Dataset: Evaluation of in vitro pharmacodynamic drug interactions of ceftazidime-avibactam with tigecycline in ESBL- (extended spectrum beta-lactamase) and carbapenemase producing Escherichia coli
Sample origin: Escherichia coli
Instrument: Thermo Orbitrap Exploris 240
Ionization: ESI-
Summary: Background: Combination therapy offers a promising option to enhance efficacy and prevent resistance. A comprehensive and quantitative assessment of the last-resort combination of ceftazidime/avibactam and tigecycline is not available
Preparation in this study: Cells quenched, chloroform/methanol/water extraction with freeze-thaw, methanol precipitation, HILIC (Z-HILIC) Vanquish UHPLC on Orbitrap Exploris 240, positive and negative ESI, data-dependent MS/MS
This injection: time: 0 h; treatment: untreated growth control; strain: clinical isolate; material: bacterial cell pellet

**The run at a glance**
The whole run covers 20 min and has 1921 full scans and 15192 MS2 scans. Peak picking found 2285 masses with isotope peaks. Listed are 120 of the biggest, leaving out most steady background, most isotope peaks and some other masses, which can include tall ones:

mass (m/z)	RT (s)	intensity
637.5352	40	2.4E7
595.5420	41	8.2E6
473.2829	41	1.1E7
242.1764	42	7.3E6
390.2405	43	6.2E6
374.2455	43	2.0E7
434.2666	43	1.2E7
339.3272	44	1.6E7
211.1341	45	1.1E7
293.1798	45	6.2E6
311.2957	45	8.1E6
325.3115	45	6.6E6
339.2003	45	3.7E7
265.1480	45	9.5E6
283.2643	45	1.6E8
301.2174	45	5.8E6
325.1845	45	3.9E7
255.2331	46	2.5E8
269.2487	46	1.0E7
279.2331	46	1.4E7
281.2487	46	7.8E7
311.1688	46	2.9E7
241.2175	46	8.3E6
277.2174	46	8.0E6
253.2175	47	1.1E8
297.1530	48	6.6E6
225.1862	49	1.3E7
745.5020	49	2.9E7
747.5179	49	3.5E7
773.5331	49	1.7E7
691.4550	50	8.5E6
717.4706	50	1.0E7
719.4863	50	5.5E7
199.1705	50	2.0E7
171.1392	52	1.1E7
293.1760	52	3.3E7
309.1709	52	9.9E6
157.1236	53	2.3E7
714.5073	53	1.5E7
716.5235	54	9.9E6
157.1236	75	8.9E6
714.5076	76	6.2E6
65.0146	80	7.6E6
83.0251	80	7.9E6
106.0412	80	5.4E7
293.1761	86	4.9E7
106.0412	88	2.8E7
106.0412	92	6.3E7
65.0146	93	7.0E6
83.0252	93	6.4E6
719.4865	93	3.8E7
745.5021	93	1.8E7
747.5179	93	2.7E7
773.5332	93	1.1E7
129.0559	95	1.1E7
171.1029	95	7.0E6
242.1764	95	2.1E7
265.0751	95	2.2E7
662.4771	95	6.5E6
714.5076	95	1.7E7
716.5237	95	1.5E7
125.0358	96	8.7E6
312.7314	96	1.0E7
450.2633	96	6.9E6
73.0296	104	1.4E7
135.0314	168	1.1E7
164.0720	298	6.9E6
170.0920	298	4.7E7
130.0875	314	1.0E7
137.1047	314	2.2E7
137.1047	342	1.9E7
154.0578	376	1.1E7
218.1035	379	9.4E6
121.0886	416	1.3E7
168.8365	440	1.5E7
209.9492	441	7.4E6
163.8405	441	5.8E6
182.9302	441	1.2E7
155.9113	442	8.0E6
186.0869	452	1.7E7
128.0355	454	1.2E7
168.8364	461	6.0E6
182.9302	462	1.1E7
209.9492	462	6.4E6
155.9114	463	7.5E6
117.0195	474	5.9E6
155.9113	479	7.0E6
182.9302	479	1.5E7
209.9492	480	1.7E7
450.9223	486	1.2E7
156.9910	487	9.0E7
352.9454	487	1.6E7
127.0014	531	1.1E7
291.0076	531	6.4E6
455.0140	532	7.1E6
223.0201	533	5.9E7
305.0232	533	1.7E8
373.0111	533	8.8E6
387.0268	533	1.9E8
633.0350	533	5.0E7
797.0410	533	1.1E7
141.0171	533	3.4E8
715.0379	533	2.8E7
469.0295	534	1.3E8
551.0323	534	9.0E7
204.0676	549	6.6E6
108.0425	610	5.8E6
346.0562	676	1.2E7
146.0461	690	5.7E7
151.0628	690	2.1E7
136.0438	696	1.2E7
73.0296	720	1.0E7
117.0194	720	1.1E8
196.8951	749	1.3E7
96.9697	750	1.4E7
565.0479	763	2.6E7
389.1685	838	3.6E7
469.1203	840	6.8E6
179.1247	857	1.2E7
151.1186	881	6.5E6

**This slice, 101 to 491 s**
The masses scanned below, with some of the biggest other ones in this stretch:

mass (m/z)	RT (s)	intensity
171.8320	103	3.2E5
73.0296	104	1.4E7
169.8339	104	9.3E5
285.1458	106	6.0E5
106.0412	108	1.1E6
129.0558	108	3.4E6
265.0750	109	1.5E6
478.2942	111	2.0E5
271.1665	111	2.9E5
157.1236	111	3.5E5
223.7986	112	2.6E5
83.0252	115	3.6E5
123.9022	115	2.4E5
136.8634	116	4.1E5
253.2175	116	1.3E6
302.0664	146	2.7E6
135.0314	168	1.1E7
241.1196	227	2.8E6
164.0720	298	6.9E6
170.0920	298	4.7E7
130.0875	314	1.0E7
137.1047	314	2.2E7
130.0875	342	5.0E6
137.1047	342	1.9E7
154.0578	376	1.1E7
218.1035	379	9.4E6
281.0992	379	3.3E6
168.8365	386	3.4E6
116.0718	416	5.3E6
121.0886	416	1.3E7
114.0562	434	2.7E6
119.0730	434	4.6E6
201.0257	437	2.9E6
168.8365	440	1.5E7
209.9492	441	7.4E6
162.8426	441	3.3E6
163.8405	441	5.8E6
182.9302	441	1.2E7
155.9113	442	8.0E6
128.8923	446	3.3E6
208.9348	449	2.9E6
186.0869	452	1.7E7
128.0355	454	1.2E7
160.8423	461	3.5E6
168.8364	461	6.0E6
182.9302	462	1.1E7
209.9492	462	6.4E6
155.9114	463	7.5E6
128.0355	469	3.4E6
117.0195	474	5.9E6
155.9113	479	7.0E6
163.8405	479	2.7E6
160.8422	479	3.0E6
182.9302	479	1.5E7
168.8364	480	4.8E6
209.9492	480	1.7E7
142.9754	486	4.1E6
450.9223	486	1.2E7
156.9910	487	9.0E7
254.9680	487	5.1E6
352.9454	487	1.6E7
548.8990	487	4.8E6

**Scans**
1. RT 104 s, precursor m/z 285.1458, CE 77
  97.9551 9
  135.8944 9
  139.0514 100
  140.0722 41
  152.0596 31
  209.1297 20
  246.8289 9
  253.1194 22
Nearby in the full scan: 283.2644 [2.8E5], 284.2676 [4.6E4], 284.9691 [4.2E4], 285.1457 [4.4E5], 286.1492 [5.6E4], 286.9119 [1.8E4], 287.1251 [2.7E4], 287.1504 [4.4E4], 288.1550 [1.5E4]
Ion C13H21N2O5-, likely [M-H]- of C13H22N2O5; structure open. Confidence 0.99. Likely class: Carboxylic acids and derivatives.
Peak formulas, by exact mass:
253.1194 = C12H17N2O4- loss of CH4O
209.1297 = C11H17N2O2- loss of C2H4O3
152.0596 = C7H8N2O2-•
140.0722 = C7H10NO2-
139.0514 = C6H7N2O2-

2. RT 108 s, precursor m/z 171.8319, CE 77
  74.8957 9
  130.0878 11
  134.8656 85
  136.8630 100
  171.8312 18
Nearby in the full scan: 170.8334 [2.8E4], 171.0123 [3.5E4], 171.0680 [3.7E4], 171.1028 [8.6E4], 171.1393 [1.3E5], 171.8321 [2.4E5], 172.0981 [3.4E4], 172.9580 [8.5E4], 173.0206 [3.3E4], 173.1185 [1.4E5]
Reads as inorganic or metal-containing ion. This scan alone may not settle the call. Confidence 0.78.

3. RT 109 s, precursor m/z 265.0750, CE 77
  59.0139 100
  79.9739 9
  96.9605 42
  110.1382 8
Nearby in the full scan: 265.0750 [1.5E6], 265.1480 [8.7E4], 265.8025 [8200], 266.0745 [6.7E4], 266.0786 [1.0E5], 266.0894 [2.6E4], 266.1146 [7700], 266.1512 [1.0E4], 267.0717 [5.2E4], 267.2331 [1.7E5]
Tentative composition C10H17O6S-. Confidence 0.83.
Peak formulas, by exact mass:
96.9605 = HO4S-
59.0139 = C2H3O2-

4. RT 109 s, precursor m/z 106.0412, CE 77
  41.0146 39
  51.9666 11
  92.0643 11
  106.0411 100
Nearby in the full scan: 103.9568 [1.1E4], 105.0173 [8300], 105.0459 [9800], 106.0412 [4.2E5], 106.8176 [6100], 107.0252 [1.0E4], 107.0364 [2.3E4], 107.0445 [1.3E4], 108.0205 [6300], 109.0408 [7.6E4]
Tentative composition C5H4N3-. Confidence 0.89.
Possible structures for C5H5N3 [M-H]- (probability):
pyridine-2,5-diimine, N=C1C=CC(=N)N=C1: 14%
something else: 86%

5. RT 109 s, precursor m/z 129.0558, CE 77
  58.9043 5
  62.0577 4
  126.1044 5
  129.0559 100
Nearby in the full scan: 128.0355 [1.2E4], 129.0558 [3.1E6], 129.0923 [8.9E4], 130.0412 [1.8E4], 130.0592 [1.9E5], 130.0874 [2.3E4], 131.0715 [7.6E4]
Ion formula C6H9O3-; adduct and structure open.

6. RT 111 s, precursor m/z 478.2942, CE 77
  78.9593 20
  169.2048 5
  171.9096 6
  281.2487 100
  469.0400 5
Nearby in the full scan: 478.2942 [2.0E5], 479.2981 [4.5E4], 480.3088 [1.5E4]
Likely the lipid LPE 18:1 (C23H46NO7P, [M-H]-). Confidence 0.81.
Peak formulas, by exact mass:
281.2487 = C18H33O2-
78.9593 = O3P-

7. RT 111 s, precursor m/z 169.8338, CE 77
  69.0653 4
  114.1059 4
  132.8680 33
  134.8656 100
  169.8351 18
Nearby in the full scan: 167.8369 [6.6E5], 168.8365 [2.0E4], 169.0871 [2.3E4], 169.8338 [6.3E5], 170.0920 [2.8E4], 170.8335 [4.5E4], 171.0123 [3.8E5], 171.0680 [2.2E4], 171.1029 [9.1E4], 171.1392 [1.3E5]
Reads as inorganic or metal-containing ion. This scan alone may not settle the call. Confidence 0.78.

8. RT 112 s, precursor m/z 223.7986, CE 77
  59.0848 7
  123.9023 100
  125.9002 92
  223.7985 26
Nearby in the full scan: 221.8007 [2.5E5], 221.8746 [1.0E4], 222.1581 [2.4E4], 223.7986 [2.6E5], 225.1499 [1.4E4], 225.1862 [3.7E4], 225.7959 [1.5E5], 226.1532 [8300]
Reads as inorganic or metal-containing ion. This scan alone may not settle the call. Confidence 0.78.

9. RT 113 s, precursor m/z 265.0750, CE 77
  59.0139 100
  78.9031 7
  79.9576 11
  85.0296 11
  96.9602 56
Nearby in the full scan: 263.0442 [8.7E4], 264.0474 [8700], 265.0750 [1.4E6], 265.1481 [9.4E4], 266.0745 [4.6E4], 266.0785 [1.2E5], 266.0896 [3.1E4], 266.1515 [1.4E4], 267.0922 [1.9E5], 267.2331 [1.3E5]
Ion C10H17O6S-, likely [M-H]- of C10H18O6S; structure open. This scan alone may not settle the call. Confidence 0.71.
Peak formulas, by exact mass:
96.9602 = HO4S-
85.0296 = C4H5O2-
59.0139 = C2H3O2-

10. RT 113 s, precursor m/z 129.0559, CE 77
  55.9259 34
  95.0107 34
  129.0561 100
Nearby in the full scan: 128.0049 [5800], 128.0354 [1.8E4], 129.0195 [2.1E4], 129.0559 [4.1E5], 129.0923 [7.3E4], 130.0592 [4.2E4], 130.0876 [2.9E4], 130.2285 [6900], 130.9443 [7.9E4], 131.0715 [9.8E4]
Ion formula C6H9O3-; adduct and structure open. This scan alone may not settle the call.

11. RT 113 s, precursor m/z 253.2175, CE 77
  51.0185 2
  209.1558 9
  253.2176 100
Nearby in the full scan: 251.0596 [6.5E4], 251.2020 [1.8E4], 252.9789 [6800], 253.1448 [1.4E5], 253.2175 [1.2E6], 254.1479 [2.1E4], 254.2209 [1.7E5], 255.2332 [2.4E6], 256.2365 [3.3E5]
Ion C16H29O2-, likely [M-H]- of C16H30O2; structure open. This scan alone may not settle the call. Confidence 0.73.
Peak formulas, by exact mass:
253.2176 = C16H29O2- (precursor)
209.1558 = C13H21O2- loss of C3H8

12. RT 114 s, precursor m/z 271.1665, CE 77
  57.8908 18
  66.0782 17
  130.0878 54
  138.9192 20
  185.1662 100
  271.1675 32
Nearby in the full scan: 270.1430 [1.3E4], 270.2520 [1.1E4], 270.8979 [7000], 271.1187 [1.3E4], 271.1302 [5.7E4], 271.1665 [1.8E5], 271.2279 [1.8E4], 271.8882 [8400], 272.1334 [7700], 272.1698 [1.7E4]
Ion C13H23N2O4-, likely [M-H]- of C13H24N2O4; structure open. Confidence 0.70. Likely class: Carboxylic acids and derivatives.
Possible structures for C13H24N2O4 [M-H]- (probability):
CC(=O)NC(C(=O)NC(CC(C)C)C(=O)O)C(C)C: 40%
something else: 60%
Peak formulas, by exact mass:
271.1675 = C13H23N2O4- (precursor)
185.1662 = C10H21N2O- loss of C3H2O3
130.0878 = C6H12NO2-

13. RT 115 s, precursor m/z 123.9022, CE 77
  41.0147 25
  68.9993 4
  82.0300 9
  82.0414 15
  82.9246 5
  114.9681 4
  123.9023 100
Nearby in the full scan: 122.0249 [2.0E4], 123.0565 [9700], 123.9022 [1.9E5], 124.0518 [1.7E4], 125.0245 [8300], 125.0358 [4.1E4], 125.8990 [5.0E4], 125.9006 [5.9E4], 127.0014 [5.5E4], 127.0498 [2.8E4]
No annotation.

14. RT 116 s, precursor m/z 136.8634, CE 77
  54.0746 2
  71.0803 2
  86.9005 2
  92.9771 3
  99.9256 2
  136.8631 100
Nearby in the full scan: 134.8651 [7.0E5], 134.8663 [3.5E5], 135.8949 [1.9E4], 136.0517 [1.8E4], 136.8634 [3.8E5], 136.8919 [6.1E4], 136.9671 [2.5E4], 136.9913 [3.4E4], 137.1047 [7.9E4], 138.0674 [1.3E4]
Reads as inorganic or metal-containing ion. This scan alone may not settle the call. Confidence 0.78.

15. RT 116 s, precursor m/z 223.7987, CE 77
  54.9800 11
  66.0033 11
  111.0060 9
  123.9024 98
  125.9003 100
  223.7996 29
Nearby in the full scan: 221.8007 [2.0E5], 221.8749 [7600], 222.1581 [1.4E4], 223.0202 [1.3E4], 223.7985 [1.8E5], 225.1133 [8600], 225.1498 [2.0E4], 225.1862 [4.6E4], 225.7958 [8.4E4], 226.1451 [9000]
Reads as inorganic or metal-containing ion. This scan alone may not settle the call. Confidence 0.78.

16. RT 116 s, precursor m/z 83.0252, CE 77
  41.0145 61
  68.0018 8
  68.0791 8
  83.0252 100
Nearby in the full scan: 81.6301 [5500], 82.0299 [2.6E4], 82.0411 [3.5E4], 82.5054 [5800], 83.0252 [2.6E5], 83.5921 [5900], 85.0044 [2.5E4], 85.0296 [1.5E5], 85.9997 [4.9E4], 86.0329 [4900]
Ion C3H3N2O-, likely [M-H]- of C3H4N2O; structure open. Confidence 0.79.
Possible structures for C3H4N2O [M-H]- (probability):
1,3-Dihydroimidazol-2-one, O=c1[nH]cc[nH]1: 28%
Cyanoacetamide, N#CCC(N)=O: 5%
something else: 67%
Peak formulas, by exact mass:
83.0252 = C3H3N2O- (precursor)
68.0018 = C2N2O-•

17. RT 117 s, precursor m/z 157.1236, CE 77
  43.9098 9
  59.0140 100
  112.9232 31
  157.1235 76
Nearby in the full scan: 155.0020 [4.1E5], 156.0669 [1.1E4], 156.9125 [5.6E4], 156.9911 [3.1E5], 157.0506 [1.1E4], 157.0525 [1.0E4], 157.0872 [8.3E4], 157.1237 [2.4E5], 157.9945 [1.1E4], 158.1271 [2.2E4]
Ion C9H17O2-, likely [M-H]- of C9H18O2; structure open. Confidence 0.81. The spectrum may be mixed.
Possible structures for C9H18O2 [M-H]- (probability):
Heptyl acetate, CCCCCCCOC(C)=O: 28%
something else: 72%
Peak formulas, by exact mass:
157.1235 = C9H17O2- (precursor)
59.0140 = C2H3O2- loss of C7H14

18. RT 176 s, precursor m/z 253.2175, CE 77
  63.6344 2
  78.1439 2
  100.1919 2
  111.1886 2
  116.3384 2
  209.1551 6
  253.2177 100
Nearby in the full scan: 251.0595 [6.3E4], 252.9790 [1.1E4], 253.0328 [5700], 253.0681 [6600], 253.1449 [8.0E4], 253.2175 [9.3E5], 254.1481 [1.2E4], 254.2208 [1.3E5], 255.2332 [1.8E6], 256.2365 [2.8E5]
Ion formula C16H29O2-; adduct and structure open. This scan alone may not settle the call.

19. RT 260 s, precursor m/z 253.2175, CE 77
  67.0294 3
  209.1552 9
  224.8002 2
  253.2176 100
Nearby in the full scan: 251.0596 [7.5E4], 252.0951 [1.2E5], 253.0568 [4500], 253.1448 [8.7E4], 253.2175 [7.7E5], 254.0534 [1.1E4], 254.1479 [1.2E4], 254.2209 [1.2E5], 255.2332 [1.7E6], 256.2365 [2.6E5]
A weak lead: FA 16:1, C16H30O2, [M-H]-. Confidence 0.52.
Peak formulas, by exact mass:
253.2176 = C16H29O2- (precursor)
209.1552 = C13H21O2- loss of C3H8

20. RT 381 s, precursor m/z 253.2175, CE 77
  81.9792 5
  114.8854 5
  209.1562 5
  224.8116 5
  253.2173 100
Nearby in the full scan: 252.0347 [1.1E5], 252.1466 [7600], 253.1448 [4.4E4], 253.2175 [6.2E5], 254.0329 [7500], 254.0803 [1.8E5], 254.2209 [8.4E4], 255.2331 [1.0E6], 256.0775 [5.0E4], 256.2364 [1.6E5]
Ion C16H29O2-, likely [M-H]- of C16H30O2; structure open.

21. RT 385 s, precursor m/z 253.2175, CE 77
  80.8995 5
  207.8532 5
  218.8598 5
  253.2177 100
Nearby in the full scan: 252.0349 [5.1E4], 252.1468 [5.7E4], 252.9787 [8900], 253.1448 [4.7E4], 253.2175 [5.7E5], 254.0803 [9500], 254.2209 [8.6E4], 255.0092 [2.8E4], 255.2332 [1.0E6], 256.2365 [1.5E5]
Ion formula C16H29O2-; adduct and structure open.

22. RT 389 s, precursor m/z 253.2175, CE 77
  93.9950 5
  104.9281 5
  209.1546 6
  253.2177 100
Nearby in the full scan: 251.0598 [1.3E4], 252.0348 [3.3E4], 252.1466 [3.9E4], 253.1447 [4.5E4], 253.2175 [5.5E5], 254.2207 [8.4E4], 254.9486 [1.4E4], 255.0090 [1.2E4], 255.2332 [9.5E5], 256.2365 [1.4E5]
Ion C16H29O2-, likely [M-H]- of C16H30O2; structure open.

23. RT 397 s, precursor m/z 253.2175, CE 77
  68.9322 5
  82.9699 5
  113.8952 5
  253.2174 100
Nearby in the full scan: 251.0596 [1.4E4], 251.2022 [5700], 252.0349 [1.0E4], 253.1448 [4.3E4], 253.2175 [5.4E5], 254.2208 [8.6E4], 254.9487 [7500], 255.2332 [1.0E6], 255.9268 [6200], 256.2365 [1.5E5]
Ion formula C16H29O2-; adduct and structure open.

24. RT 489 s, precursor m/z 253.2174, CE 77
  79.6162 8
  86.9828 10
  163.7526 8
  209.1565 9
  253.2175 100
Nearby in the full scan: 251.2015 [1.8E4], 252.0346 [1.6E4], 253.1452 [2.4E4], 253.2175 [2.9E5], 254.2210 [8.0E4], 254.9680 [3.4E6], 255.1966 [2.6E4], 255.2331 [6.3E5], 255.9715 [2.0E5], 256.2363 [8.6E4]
Ion formula C16H29O2-; adduct and structure open. This scan alone may not settle the call.

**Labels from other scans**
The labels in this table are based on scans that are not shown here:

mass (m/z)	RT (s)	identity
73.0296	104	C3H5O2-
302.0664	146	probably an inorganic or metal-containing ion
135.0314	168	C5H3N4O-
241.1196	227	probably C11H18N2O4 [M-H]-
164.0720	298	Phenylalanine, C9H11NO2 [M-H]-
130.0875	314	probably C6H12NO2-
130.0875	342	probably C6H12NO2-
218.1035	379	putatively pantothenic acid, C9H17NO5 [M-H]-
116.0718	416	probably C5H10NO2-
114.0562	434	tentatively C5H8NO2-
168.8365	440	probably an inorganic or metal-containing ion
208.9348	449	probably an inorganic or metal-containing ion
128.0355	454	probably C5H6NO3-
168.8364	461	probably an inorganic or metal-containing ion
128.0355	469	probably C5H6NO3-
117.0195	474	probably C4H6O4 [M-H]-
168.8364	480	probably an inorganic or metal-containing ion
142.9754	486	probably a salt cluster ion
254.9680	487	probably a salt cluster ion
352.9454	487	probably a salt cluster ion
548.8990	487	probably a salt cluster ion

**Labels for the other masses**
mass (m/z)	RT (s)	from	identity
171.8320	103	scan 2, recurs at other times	probably an inorganic or metal-containing ion (perhaps background, or a peak's tail)
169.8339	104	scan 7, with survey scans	probably an isotope peak of 167.8369
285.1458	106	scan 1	probably C13H22N2O5 [M-H]-
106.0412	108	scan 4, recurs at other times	tentatively C5H4N3- (perhaps background, or a peak's tail)
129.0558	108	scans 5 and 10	probably C6H9O3-
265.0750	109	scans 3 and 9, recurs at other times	probably C10H18O6S [M-H]- (perhaps background, or a peak's tail)
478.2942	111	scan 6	likely LPE 18:1, C23H46NO7P [M-H]-
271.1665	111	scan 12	probably C13H24N2O4 [M-H]-
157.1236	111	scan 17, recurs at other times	probably C9H18O2 [M-H]- (the spectrum may be mixed) (perhaps background, or a peak's tail)
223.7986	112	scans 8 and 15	probably an inorganic or metal-containing ion
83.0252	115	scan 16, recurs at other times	probably C3H4N2O [M-H]- (perhaps background, or a peak's tail)
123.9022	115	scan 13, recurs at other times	unlabelled (perhaps background, or a peak's tail)
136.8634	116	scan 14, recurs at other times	probably an inorganic or metal-containing ion (perhaps background, or a peak's tail)
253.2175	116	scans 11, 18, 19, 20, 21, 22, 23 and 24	tentatively FA 16:1, C16H30O2 [M-H]-
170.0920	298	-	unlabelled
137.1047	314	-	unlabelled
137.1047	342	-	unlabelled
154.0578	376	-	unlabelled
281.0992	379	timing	probably [M+NO3]- of the molecule that gives 218.1035 (putatively pantothenic acid)
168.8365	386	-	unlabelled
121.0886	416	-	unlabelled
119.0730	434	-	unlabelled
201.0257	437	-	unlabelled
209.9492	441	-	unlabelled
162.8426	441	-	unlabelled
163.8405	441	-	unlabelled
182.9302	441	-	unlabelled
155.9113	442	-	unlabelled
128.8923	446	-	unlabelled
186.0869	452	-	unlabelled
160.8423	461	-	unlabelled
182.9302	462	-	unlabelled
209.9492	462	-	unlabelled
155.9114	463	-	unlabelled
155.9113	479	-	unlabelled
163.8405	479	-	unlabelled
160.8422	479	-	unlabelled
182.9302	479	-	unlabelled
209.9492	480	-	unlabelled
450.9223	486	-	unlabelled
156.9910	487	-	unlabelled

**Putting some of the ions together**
- At 379 s, 2 masses probably come from one molecule, putatively pantothenic acid (C9H17NO5): 218.1035 [M-H]- and 281.0992 [M+NO3]-.